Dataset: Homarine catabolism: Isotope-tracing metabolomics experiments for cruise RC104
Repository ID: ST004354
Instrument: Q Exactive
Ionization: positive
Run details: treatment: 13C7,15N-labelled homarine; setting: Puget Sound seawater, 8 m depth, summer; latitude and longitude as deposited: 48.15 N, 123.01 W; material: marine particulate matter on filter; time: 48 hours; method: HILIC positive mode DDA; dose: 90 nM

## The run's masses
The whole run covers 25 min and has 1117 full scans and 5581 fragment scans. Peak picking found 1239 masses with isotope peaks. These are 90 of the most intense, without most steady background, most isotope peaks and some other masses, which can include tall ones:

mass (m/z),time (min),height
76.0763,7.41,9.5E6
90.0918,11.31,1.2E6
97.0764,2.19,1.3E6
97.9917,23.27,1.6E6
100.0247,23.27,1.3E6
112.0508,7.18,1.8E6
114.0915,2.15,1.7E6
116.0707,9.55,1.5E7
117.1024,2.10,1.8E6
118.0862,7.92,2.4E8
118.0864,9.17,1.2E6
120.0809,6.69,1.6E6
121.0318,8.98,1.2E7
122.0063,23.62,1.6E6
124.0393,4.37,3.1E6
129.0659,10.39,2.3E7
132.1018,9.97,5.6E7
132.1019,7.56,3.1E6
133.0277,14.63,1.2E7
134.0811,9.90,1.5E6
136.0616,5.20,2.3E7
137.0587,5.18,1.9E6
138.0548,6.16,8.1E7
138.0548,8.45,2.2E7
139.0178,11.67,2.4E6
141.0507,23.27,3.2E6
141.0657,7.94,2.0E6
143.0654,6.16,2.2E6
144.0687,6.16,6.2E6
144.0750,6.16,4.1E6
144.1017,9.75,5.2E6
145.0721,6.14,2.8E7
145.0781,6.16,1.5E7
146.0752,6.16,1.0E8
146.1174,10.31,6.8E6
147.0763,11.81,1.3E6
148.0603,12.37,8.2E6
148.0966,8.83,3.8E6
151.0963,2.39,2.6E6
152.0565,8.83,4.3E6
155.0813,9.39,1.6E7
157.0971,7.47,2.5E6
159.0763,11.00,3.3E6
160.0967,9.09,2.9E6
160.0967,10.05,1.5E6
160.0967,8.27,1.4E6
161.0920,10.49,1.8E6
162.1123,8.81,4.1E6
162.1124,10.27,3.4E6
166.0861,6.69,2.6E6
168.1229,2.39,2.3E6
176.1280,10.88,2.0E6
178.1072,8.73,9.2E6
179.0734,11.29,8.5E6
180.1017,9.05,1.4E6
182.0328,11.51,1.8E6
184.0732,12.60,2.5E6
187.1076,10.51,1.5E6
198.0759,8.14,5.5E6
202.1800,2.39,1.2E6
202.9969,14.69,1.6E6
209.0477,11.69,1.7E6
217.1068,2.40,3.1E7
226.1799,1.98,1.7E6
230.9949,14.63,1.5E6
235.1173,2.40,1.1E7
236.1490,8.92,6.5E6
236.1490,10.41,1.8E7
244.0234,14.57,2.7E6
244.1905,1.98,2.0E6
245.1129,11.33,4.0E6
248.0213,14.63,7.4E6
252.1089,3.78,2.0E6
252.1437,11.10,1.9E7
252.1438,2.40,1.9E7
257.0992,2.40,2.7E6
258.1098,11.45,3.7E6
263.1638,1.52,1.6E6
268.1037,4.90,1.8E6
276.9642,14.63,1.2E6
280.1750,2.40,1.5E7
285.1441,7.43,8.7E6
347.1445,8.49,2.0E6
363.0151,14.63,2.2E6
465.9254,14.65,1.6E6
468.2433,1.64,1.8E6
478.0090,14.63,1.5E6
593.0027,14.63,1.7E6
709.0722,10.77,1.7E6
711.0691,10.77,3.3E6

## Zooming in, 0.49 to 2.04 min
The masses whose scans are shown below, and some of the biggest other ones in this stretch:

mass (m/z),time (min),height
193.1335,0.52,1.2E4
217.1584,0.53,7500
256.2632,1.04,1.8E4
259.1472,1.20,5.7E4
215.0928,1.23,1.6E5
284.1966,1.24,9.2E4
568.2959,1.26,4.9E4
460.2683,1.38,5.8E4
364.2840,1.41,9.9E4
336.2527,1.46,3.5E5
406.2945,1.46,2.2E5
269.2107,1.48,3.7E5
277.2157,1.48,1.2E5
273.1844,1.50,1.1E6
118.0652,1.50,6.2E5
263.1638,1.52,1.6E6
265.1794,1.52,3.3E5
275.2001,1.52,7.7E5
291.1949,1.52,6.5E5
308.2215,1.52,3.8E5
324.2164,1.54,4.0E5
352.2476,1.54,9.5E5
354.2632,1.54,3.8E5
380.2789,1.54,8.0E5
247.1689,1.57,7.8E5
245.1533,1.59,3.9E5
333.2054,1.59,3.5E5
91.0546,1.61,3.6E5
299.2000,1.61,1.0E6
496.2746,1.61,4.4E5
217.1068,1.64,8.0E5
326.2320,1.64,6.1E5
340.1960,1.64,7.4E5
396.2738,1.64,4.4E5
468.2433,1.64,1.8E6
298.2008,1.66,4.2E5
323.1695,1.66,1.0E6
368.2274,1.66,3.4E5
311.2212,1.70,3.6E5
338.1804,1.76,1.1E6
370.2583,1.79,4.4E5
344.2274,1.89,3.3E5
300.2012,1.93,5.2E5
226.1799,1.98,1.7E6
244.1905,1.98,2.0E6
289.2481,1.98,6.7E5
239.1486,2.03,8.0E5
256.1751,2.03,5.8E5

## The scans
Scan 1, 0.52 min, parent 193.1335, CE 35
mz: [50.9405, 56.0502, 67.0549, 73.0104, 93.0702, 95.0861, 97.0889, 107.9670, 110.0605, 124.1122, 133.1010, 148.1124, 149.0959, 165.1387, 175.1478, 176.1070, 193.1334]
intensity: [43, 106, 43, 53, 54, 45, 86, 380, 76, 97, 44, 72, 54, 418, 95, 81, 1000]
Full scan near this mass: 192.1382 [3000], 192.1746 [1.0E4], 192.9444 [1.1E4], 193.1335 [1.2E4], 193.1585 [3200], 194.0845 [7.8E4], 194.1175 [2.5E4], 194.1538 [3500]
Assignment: The ion is C11H17N2O+. (p = 0.96).
Peak assignments:
  193.1334 C11H17N2O+ precursor
  176.1070 C11H14NO+ (loss of NH3)
  165.1387 C10H17N2+ (loss of CO)
  149.0959 C10H13O+ (loss of CH4N2)
  148.1124 C10H14N+ (loss of CH3NO)
  133.1010 C10H13+ (loss of CH4N2O)
  124.1122 C8H14N+ (loss of C3H3NO)
  110.0605 C6H8NO+ (loss of C5H9N)
  95.0861 C7H11+ (loss of C4H6N2O)
  93.0702 C7H9+ (loss of C4H8N2O)
  67.0549 C5H7+ (loss of C6H10N2O)
  56.0502 C3H6N+ (loss of C8H11NO)

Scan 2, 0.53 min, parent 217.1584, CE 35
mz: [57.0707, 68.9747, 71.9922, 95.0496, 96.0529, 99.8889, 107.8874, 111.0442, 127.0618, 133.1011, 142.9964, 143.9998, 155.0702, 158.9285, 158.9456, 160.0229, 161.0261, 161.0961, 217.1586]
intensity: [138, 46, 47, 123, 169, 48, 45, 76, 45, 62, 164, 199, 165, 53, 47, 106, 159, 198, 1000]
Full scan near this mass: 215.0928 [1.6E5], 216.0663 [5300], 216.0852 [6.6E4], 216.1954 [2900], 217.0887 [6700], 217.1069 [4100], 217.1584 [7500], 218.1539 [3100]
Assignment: Tentative composition C15H21O+. The call may need more than this one scan. The spectrum may be mixed.

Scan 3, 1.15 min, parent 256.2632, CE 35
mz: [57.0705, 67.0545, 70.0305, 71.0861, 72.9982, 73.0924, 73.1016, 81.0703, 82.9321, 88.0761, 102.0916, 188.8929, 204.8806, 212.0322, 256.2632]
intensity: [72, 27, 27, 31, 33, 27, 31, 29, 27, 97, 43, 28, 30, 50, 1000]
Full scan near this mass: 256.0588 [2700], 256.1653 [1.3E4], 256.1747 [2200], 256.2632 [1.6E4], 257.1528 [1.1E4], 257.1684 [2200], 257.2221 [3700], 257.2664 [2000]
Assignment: The ion is C16H34NO+. (p = 0.92).
Peak assignments:
  256.2632 C16H34NO+ precursor
  102.0916 C5H12NO+ (loss of C11H22)
  88.0761 C4H10NO+ (loss of C12H24)
  81.0703 C6H9+
  73.1016 C5H13+ (loss of C11H21NO)
  71.0861 C5H11+ (loss of C11H23NO)
  67.0545 C5H7+
  57.0705 C4H9+ (loss of C12H25NO)
Structure candidates for C16H33NO [M+H]+, most likely first:
  4-Dodecylmorpholine, CCCCCCCCCCCCN1CCOCC1: 0.31
  Palmitamide, CCCCCCCCCCCCCCCC(N)=O: 0.04
  other: 0.65

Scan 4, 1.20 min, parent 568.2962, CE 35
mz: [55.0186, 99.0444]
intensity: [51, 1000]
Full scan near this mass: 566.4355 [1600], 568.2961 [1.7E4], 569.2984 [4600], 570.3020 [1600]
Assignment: Ion C25H46NO13+, likely [M+NH4]+ of C25H42O13; structure open. (p = 0.86).
Peak assignments:
  99.0444 C5H7O2+
  55.0186 C3H3O+

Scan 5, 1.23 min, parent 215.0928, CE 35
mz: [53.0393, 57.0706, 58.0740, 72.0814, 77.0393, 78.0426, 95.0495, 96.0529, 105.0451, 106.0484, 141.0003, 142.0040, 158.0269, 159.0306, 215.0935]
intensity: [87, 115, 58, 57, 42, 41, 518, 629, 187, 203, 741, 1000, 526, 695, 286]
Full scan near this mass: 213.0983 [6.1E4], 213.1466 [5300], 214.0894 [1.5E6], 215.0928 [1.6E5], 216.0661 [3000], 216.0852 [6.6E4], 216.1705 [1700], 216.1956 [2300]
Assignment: Neutral losses: C4H8 to 159.0306. Low-mass fragments fit 105.0451 C6H5N2+, 95.0495 C6H7O+, 72.0814 C4H10N+. Formula: undetermined. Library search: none.

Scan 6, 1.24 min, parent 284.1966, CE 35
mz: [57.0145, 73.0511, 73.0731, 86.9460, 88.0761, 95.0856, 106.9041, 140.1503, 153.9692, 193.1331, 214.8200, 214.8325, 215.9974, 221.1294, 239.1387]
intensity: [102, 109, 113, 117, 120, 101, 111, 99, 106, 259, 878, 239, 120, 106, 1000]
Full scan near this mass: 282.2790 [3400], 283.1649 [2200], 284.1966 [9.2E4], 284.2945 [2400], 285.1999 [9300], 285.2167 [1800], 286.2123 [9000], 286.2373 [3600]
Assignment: Tentative composition C14H26N3O3+. A better scan would help confirm this.

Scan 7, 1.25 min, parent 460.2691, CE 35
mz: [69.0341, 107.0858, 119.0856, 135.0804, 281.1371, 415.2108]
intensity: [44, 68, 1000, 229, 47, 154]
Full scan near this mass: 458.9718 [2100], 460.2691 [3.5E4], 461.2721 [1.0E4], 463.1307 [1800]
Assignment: Tentative composition C26H38NO6+. A better scan would help confirm this. (p = 0.80).
Peak assignments:
  135.0804 C9H11O+
  119.0856 C9H11+
  107.0858 C8H11+
  69.0341 C4H5O+

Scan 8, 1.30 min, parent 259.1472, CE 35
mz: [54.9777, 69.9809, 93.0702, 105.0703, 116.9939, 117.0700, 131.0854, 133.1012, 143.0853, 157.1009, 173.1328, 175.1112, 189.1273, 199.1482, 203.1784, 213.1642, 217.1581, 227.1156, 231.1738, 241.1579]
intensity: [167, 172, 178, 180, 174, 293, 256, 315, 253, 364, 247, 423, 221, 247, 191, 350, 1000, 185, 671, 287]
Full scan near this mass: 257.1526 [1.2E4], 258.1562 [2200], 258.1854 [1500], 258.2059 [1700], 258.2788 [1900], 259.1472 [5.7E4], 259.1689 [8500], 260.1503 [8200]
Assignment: Low-mass fragments fit 133.1012 C10H13+, 131.0854 C10H11+, 117.0700 C9H9+, 105.0703 C8H9+, 93.0702 C7H9+. Formula: undetermined. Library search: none.

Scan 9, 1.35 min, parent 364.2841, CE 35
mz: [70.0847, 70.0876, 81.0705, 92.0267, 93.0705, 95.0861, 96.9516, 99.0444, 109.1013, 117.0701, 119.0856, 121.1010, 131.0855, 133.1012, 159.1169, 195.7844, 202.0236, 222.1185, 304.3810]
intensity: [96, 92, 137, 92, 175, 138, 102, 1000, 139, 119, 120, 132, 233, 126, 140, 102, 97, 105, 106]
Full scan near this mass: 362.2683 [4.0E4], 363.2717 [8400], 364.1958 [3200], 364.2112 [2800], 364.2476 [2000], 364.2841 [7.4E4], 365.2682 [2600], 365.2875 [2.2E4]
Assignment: Tentative composition C22H38NO3+. (p = 0.76).
Peak assignments:
  159.1169 C12H15+
  133.1012 C10H13+
  131.0855 C10H11+
  121.1010 C9H13+
  119.0856 C9H11+
  117.0701 C9H9+
  109.1013 C8H13+
  99.0444 C5H7O2+
  95.0861 C7H11+
  93.0705 C7H9+
  81.0705 C6H9+

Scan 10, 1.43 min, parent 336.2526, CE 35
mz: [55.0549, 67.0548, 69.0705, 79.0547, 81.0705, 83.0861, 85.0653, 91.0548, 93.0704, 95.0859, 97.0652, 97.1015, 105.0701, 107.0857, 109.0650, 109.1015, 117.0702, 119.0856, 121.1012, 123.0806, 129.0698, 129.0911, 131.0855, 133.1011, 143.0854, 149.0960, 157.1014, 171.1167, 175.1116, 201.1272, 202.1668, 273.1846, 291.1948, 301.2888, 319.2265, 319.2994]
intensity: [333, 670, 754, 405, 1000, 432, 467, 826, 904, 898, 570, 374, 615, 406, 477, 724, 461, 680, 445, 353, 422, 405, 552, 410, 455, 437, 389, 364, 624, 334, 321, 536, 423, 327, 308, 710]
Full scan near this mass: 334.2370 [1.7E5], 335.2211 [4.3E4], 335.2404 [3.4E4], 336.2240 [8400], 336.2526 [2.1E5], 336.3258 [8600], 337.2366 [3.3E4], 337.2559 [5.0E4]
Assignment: Ion C20H34NO3+, likely [M+NH4]+ of C20H30O3; structure open. (p = 0.70).
Peak assignments:
  273.1846 C18H25O2+
  175.1116 C12H15O+ (loss of C8H19NO2)
  171.1167 C13H15+
  157.1014 C12H13+
  149.0960 C10H13O+ (loss of C10H21NO2)
  143.0854 C11H11+
  133.1011 C10H13+
  131.0855 C10H11+
  129.0911 C7H13O2+
  129.0698 C10H9+
  123.0806 C8H11O+
  121.1012 C9H13+
  119.0856 C9H11+
  117.0702 C9H9+
  109.1015 C8H13+
  109.0650 C7H9O+
  107.0857 C8H11+
  105.0701 C8H9+
  97.1015 C7H13+
  97.0652 C6H9O+
  95.0859 C7H11+
  93.0704 C7H9+
  91.0548 C7H7+
  85.0653 C5H9O+
  83.0861 C6H11+
  81.0705 C6H9+
  79.0547 C6H7+
  69.0705 C5H9+
  67.0548 C5H7+
  55.0549 C4H7+

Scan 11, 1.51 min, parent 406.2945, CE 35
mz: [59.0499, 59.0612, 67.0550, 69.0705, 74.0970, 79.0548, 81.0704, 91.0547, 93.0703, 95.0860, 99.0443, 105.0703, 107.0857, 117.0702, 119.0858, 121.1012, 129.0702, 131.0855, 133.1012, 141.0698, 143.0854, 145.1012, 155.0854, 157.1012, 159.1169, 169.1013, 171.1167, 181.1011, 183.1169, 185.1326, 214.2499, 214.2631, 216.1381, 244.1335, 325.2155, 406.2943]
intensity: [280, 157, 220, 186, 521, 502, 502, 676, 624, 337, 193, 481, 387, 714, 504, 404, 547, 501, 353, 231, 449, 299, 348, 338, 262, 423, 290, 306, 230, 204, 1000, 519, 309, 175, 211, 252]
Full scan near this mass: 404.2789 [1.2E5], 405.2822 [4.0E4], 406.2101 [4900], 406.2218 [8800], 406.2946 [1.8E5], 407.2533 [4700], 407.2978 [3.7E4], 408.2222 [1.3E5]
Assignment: Tentative composition C24H40NO4+. (p = 0.70).
Peak assignments:
  406.2943 C24H40NO4+ precursor
  216.1381 C14H18NO+ (loss of C10H22O3)
  185.1326 C14H17+
  183.1169 C14H15+
  181.1011 C14H13+
  171.1167 C13H15+
  169.1013 C13H13+
  159.1169 C12H15+
  157.1012 C12H13+
  155.0854 C12H11+
  145.1012 C11H13+
  143.0854 C11H11+
  141.0698 C11H9+
  133.1012 C10H13+
  131.0855 C10H11+
  129.0702 C10H9+
  121.1012 C9H13+
  119.0858 C9H11+
  117.0702 C9H9+
  107.0857 C8H11+
  105.0703 C8H9+
  99.0443 C5H7O2+
  95.0860 C7H11+
  93.0703 C7H9+
  91.0547 C7H7+
  81.0704 C6H9+
  79.0548 C6H7+
  74.0970 C4H12N+
  69.0705 C5H9+
  67.0550 C5H7+
  59.0499 C3H7O+

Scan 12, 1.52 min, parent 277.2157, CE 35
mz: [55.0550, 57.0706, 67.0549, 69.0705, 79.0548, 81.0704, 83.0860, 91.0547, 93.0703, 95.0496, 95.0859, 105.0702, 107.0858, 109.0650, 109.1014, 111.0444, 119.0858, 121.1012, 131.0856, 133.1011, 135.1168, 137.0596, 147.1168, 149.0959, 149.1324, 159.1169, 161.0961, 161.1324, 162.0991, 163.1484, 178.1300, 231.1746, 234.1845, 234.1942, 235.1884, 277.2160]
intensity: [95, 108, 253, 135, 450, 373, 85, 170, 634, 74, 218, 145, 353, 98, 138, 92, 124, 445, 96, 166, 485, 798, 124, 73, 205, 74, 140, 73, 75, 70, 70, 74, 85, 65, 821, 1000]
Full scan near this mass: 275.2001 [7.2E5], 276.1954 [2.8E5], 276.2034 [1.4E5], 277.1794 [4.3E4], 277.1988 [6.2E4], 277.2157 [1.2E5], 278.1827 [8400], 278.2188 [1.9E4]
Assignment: The ion is C18H29O2+. (p = 1.00) The spectrum may be mixed.
Peak assignments:
  277.2160 C18H29O2+ precursor
  231.1746 C16H23O+ (loss of C2H6O)
  163.1484 C12H19+ (loss of C6H10O2)
  161.1324 C12H17+ (loss of C6H12O2)
  161.0961 C11H13O+ (loss of C7H16O)
  159.1169 C12H15+ (loss of C6H14O2)
  149.1324 C11H17+ (loss of C7H12O2)
  149.0959 C10H13O+ (loss of C8H16O)
  147.1168 C11H15+ (loss of C7H14O2)
  137.0596 C8H9O2+ (loss of C10H20)
  135.1168 C10H15+ (loss of C8H14O2)
  133.1011 C10H13+ (loss of C8H16O2)
  131.0856 C10H11+ (loss of C8H18O2)
  121.1012 C9H13+ (loss of C9H16O2)
  119.0858 C9H11+ (loss of C9H18O2)
  111.0444 C6H7O2+ (loss of C12H22)
  109.1014 C8H13+ (loss of C10H16O2)
  109.0650 C7H9O+ (loss of C11H20O)
  107.0858 C8H11+ (loss of C10H18O2)
  105.0702 C8H9+ (loss of C10H20O2)
  95.0859 C7H11+ (loss of C11H18O2)
  95.0496 C6H7O+ (loss of C12H22O)
  93.0703 C7H9+ (loss of C11H20O2)
  91.0547 C7H7+ (loss of C11H22O2)
  83.0860 C6H11+ (loss of C12H18O2)
  81.0704 C6H9+ (loss of C12H20O2)
  79.0548 C6H7+ (loss of C12H22O2)
  69.0705 C5H9+
  67.0549 C5H7+
  57.0706 C4H9+
  55.0550 C4H7+

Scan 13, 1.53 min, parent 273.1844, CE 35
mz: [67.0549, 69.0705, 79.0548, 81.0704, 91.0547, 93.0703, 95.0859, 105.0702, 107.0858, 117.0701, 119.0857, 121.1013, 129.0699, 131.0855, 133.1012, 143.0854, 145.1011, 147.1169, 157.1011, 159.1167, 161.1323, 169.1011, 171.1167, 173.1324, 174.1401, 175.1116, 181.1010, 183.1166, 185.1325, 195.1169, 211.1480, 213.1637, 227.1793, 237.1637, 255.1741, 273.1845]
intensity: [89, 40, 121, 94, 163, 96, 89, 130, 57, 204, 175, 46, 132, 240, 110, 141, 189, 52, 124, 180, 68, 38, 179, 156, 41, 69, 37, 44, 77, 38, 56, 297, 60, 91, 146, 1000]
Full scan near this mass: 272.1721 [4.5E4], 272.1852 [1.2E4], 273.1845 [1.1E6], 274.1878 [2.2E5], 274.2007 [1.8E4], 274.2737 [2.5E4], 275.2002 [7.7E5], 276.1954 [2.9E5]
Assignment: The ion is C18H25O2+. (p = 1.00).
Peak assignments:
  273.1845 C18H25O2+ precursor
  255.1741 C18H23O+ (loss of H2O)
  237.1637 C18H21+ (loss of 2 H2O)
  227.1793 C17H23+ (loss of CH2O2)
  213.1637 C16H21+ (loss of C2H4O2)
  211.1480 C16H19+ (loss of C2H6O2)
  195.1169 C15H15+
  185.1325 C14H17+ (loss of C4H8O2)
  183.1166 C14H15+ (loss of C4H10O2)
  175.1116 C12H15O+ (loss of C6H10O)
  174.1401 C13H18+•
  173.1324 C13H17+ (loss of C5H8O2)
  171.1167 C13H15+ (loss of C5H10O2)
  169.1011 C13H13+ (loss of C5H12O2)
  161.1323 C12H17+ (loss of C6H8O2)
  159.1167 C12H15+ (loss of C6H10O2)
  157.1011 C12H13+ (loss of C6H12O2)
  147.1169 C11H15+ (loss of C7H10O2)
  145.1011 C11H13+ (loss of C7H12O2)
  143.0854 C11H11+ (loss of C7H14O2)
  133.1012 C10H13+ (loss of C8H12O2)
  131.0855 C10H11+ (loss of C8H14O2)
  129.0699 C10H9+ (loss of C8H16O2)
  121.1013 C9H13+ (loss of C9H12O2)
  119.0857 C9H11+ (loss of C9H14O2)
  117.0701 C9H9+ (loss of C9H16O2)
  107.0858 C8H11+ (loss of C10H14O2)
  105.0702 C8H9+ (loss of C10H16O2)
  95.0859 C7H11+ (loss of C11H14O2)
  93.0703 C7H9+ (loss of C11H16O2)
  91.0547 C7H7+ (loss of C11H18O2)
  81.0704 C6H9+ (loss of C12H16O2)
  79.0548 C6H7+ (loss of C12H18O2)
  69.0705 C5H9+
  67.0549 C5H7+

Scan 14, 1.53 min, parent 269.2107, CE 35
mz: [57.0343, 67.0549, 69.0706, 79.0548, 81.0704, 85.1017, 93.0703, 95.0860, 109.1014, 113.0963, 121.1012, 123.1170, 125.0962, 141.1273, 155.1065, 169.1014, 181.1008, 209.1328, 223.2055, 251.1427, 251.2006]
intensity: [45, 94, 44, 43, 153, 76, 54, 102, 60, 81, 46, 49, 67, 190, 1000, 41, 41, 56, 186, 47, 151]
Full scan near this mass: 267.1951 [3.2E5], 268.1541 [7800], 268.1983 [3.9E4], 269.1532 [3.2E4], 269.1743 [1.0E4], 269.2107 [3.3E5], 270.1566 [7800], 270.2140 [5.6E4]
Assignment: Tentatively the lipid FA 16:2;O (C16H28O3, [M+H]+). (p = 0.55).
Peak assignments:
  251.2006 C16H27O2+ (loss of H2O)
  223.2055 C15H27O+ (loss of CH2O2)
  155.1065 C9H15O2+ (loss of C7H14O)
  141.1273 C9H17O+ (loss of C7H12O2)
  125.0962 C8H13O+ (loss of C8H16O2)
  123.1170 C9H15+ (loss of C7H14O3)
  121.1012 C9H13+ (loss of C7H16O3)
  113.0963 C7H13O+ (loss of C9H16O2)
  109.1014 C8H13+ (loss of C8H16O3)
  95.0860 C7H11+ (loss of C9H18O3)
  93.0703 C7H9+ (loss of C9H20O3)
  85.1017 C6H13+ (loss of C10H16O3)
  81.0704 C6H9+ (loss of C10H20O3)
  79.0548 C6H7+ (loss of C10H22O3)
  69.0706 C5H9+
  67.0549 C5H7+
  57.0343 C3H5O+

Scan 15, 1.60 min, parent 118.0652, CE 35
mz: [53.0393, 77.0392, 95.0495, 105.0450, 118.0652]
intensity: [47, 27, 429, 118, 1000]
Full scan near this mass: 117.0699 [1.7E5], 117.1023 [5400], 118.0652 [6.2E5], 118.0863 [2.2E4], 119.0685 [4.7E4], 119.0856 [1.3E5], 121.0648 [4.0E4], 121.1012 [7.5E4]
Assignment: Tentative composition C8H8N+.

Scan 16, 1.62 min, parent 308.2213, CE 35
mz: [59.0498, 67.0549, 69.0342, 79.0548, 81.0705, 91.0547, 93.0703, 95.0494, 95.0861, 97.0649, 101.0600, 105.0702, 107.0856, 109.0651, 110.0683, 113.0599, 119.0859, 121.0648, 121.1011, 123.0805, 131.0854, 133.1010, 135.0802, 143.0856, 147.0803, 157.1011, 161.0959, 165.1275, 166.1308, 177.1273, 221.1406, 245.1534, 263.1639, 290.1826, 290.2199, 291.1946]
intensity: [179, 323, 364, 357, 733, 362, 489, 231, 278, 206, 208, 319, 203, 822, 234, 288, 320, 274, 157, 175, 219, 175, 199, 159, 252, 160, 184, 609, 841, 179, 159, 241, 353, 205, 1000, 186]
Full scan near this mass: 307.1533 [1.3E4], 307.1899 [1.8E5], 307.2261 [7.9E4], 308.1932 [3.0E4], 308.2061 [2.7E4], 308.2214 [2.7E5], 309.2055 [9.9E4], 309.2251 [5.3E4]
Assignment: Neutral losses: NH3 to 291.1946, C2H7N to 263.1639. Low-mass fragments fit 165.1275 C11H17O+, 133.1010 C10H13+, 131.0854 C10H11+, 123.0805 C8H11O+, 121.1011 C9H13+, 121.0648 C8H9O+, 119.0859 C9H11+, 113.0599 C6H9O2+, 109.0651 C7H9O+, 107.0856 C8H11+, 105.0702 C8H9+, 101.0600 C5H9O2+, 97.0649 C6H9O+, 95.0861 C7H11+, 95.0494 C6H7O+, 93.0703 C7H9+, 91.0547 C7H7+, 81.0705 C6H9+, 79.0548 C6H7+, 67.0549 C5H7+, 59.0498 C3H7O+. Commonly read as 91.0547 (benzyl or tropylium), though other structures fit. Formula: undetermined. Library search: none.

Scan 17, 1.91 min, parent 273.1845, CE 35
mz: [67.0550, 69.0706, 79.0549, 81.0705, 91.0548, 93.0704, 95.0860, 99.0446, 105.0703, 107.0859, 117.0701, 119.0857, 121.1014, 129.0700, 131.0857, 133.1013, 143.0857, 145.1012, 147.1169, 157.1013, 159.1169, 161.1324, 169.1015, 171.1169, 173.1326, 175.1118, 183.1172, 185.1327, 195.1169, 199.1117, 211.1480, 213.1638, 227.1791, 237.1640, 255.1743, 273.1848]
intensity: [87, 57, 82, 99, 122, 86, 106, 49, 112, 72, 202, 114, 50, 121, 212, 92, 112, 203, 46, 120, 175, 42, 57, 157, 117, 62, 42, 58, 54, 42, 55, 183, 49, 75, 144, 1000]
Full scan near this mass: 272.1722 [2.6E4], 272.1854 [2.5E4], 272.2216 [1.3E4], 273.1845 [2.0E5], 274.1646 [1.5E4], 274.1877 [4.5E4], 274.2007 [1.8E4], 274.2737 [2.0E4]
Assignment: The ion is C18H25O2+. (p = 1.00).
Peak assignments:
  273.1848 C18H25O2+ precursor
  255.1743 C18H23O+ (loss of H2O)
  237.1640 C18H21+ (loss of 2 H2O)
  227.1791 C17H23+ (loss of CH2O2)
  213.1638 C16H21+ (loss of C2H4O2)
  211.1480 C16H19+ (loss of C2H6O2)
  199.1117 C14H15O+ (loss of C4H10O)
  195.1169 C15H15+
  185.1327 C14H17+ (loss of C4H8O2)
  183.1172 C14H15+ (loss of C4H10O2)
  175.1118 C12H15O+ (loss of C6H10O)
  173.1326 C13H17+ (loss of C5H8O2)
  171.1169 C13H15+ (loss of C5H10O2)
  169.1015 C13H13+ (loss of C5H12O2)
  161.1324 C12H17+ (loss of C6H8O2)
  159.1169 C12H15+ (loss of C6H10O2)
  157.1013 C12H13+ (loss of C6H12O2)
  147.1169 C11H15+ (loss of C7H10O2)
  145.1012 C11H13+ (loss of C7H12O2)
  143.0857 C11H11+ (loss of C7H14O2)
  133.1013 C10H13+ (loss of C8H12O2)
  131.0857 C10H11+ (loss of C8H14O2)
  129.0700 C10H9+ (loss of C8H16O2)
  121.1014 C9H13+ (loss of C9H12O2)
  119.0857 C9H11+ (loss of C9H14O2)
  117.0701 C9H9+ (loss of C9H16O2)
  107.0859 C8H11+ (loss of C10H14O2)
  105.0703 C8H9+ (loss of C10H16O2)
  99.0446 C5H7O2+ (loss of C13H18)
  95.0860 C7H11+ (loss of C11H14O2)
  93.0704 C7H9+ (loss of C11H16O2)
  91.0548 C7H7+ (loss of C11H18O2)
  81.0705 C6H9+ (loss of C12H16O2)
  79.0549 C6H7+ (loss of C12H18O2)
  69.0706 C5H9+
  67.0550 C5H7+

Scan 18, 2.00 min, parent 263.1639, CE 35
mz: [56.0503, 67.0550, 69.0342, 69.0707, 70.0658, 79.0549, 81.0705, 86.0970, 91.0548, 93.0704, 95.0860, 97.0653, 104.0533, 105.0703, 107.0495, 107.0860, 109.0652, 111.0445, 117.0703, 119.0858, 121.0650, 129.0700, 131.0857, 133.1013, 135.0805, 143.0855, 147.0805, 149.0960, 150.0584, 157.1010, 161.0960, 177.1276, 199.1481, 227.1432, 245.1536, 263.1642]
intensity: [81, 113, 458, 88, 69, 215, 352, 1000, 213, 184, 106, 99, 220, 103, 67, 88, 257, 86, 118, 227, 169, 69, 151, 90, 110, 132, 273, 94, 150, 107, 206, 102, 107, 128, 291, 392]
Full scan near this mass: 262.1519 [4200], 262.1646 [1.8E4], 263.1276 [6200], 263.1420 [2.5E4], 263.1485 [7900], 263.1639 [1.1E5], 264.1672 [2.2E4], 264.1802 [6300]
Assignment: Neutral losses: H2O to 245.1536, 2 H2O to 227.1432, CH2O2 + H2O to 199.1481. Low-mass fragments fit 161.0960 C11H13O+, 147.0805 C10H11O+, 143.0855 C11H11+, 135.0805 C9H11O+, 133.1013 C10H13+, 131.0857 C10H11+, 129.0700 C10H9+, 121.0650 C8H9O+, 119.0858 C9H11+, 117.0703 C9H9+, 111.0445 C6H7O2+, 109.0652 C7H9O+, 107.0860 C8H11+, 107.0495 C7H7O+, 105.0703 C8H9+, 97.0653 C6H9O+, 95.0860 C7H11+, 93.0704 C7H9+, 91.0548 C7H7+, 86.0970 C5H12N+, 81.0705 C6H9+, 79.0549 C6H7+, 70.0658 C4H8N+. Commonly read as 91.0548 (benzyl or tropylium), 86.0970 (leucine or isoleucine immonium), though other structures fit. Formula: undetermined. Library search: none.

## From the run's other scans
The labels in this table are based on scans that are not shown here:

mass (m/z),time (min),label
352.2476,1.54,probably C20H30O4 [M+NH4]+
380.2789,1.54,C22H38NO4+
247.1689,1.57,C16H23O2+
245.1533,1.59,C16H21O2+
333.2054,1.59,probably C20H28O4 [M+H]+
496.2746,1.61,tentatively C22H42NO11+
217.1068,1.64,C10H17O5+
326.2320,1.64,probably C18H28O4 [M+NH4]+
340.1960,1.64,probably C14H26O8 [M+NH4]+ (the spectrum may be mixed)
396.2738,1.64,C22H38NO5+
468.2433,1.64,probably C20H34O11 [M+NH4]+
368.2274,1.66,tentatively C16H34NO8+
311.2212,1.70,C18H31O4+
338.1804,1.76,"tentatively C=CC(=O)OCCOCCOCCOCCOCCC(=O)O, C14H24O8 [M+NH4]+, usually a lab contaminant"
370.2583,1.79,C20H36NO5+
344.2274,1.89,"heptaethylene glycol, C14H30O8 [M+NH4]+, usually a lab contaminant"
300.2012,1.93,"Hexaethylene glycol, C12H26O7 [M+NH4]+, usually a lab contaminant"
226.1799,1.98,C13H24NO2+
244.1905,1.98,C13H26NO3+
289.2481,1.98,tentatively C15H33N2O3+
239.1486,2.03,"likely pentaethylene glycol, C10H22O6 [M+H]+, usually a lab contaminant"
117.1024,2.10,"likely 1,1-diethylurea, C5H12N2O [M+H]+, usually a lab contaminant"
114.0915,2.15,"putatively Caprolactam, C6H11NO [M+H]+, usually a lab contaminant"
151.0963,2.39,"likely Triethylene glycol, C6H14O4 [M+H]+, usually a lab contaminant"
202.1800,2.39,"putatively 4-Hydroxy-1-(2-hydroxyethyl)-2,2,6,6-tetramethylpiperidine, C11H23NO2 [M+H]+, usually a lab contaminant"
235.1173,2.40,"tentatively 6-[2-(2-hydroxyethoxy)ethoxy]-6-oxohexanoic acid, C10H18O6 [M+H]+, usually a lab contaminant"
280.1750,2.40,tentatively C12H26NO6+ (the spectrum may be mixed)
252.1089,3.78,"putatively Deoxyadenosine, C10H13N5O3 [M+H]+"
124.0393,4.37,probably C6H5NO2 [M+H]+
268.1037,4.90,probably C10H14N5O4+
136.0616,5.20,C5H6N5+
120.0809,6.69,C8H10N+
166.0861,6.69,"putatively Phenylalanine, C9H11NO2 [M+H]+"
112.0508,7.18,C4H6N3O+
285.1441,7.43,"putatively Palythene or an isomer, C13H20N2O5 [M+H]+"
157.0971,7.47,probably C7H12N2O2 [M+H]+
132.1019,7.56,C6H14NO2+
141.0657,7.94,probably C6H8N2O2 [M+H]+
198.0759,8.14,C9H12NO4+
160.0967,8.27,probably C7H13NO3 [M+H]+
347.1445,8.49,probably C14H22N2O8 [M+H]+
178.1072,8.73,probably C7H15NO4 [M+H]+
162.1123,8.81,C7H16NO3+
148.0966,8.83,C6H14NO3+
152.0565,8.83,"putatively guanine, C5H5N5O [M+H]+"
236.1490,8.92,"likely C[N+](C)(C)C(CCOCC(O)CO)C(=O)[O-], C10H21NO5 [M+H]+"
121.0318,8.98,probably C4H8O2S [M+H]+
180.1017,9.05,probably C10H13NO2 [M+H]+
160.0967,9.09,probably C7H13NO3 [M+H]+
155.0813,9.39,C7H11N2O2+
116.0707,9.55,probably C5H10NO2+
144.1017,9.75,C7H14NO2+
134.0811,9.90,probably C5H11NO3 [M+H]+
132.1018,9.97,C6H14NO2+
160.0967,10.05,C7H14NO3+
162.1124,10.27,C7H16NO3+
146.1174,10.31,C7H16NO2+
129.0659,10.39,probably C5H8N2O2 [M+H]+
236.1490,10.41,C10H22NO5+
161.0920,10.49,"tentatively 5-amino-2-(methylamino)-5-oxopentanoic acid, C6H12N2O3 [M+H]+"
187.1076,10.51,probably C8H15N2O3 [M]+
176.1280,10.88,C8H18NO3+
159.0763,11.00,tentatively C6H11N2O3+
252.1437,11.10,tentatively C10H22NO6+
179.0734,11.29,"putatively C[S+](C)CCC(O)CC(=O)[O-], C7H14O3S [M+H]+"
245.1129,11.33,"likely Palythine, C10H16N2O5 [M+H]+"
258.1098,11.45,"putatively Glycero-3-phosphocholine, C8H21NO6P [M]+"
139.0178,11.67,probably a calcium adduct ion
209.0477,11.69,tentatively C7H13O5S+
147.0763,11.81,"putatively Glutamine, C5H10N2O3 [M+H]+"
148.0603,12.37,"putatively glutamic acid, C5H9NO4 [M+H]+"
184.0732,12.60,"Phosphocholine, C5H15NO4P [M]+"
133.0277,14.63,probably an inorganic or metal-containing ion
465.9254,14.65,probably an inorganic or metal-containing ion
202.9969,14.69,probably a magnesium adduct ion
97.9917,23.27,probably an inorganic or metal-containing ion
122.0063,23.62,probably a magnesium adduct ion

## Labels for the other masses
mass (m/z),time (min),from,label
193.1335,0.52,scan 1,C11H17N2O+
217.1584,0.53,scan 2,tentatively C15H21O+ (the spectrum may be mixed)
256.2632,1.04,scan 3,C16H34NO+
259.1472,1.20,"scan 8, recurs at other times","unlabelled (perhaps background, or a peak's tail)"
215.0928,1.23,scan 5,unlabelled
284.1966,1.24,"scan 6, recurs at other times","tentatively C14H26N3O3+ (perhaps background, or a peak's tail)"
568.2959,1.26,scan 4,probably C25H42O13 [M+NH4]+
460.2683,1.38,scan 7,tentatively C26H38NO6+
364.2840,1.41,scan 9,tentatively C22H38NO3+
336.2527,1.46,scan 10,probably C20H30O3 [M+NH4]+
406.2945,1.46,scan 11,tentatively C24H40NO4+
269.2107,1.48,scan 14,"tentatively FA 16:2;O, C16H28O3 [M+H]+"
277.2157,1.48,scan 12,C18H29O2+ (the spectrum may be mixed)
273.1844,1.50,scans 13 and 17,C18H25O2+
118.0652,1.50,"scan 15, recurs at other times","tentatively C8H8N+ (perhaps background, or a peak's tail)"
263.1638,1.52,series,"likely an ethoxylated polymer, one of a series 44.026 Da apart in neutral mass"
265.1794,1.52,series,"likely an ethoxylated polymer, one of a series 44.026 Da apart in neutral mass"
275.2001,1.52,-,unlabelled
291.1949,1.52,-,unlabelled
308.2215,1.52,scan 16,unlabelled
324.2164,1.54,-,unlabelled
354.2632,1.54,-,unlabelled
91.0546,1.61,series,"likely an ethoxylated polymer, one of a series 44.026 Da apart in neutral mass"
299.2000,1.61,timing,probably [M+H-2H2O]+ of the molecule that gives 352.2476 (C20H30O4)
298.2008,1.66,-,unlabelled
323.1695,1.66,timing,probably [M+H]+ of the molecule that gives 340.1960 (C14H26O8)
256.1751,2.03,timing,"probably [M+NH4]+ of the molecule that gives 239.1486 (likely pentaethylene glycol), usually a lab contaminant"
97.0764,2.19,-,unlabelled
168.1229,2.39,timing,"probably [M+NH4]+ of the molecule that gives 151.0963 (likely Triethylene glycol), usually a lab contaminant"
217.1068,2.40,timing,"probably [M+H-H2O]+ of the molecule that gives 235.1173 (C10H18O6), usually a lab contaminant"
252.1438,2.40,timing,"probably [M+NH4]+ of the molecule that gives 235.1173 (C10H18O6), usually a lab contaminant"
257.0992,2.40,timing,"probably [M+Na]+ of the molecule that gives 235.1173 (C10H18O6), usually a lab contaminant"
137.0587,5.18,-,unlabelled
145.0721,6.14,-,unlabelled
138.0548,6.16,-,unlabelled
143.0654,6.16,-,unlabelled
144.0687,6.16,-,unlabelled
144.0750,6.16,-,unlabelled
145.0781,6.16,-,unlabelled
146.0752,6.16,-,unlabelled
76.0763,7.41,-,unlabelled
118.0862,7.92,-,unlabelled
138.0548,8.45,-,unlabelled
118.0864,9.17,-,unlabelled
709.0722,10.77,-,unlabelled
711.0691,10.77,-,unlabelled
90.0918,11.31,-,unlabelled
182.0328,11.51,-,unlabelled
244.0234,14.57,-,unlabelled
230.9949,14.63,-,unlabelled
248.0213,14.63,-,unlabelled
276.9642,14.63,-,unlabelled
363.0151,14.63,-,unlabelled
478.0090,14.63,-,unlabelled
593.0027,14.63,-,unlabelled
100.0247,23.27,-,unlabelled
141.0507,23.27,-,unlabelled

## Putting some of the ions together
- At 1.54 min, 2 masses probably come from one molecule, C20H30O4: 352.2476 [M+NH4]+ and 299.2000 [M+H-2H2O]+.
- At 1.64 min, 2 masses probably come from one molecule, C14H26O8: 340.1960 [M+NH4]+ and 323.1695 [M+H]+.
- At 2.03 min, 2 masses probably come from one molecule, likely pentaethylene glycol (C10H22O6), usually a lab contaminant: 239.1486 [M+H]+ and 256.1751 [M+NH4]+.
- At 2.39 min, 2 masses probably come from one molecule, likely Triethylene glycol (C6H14O4), usually a lab contaminant: 151.0963 [M+H]+ and 168.1229 [M+NH4]+.
- At 2.40 min, 4 masses probably come from one molecule, tentatively 6-[2-(2-hydroxyethoxy)ethoxy]-6-oxohexanoic acid (C10H18O6), usually a lab contaminant: 235.1173 [M+H]+, 257.0992 [M+Na]+, 252.1438 [M+NH4]+ and 217.1068 [M+H-H2O]+.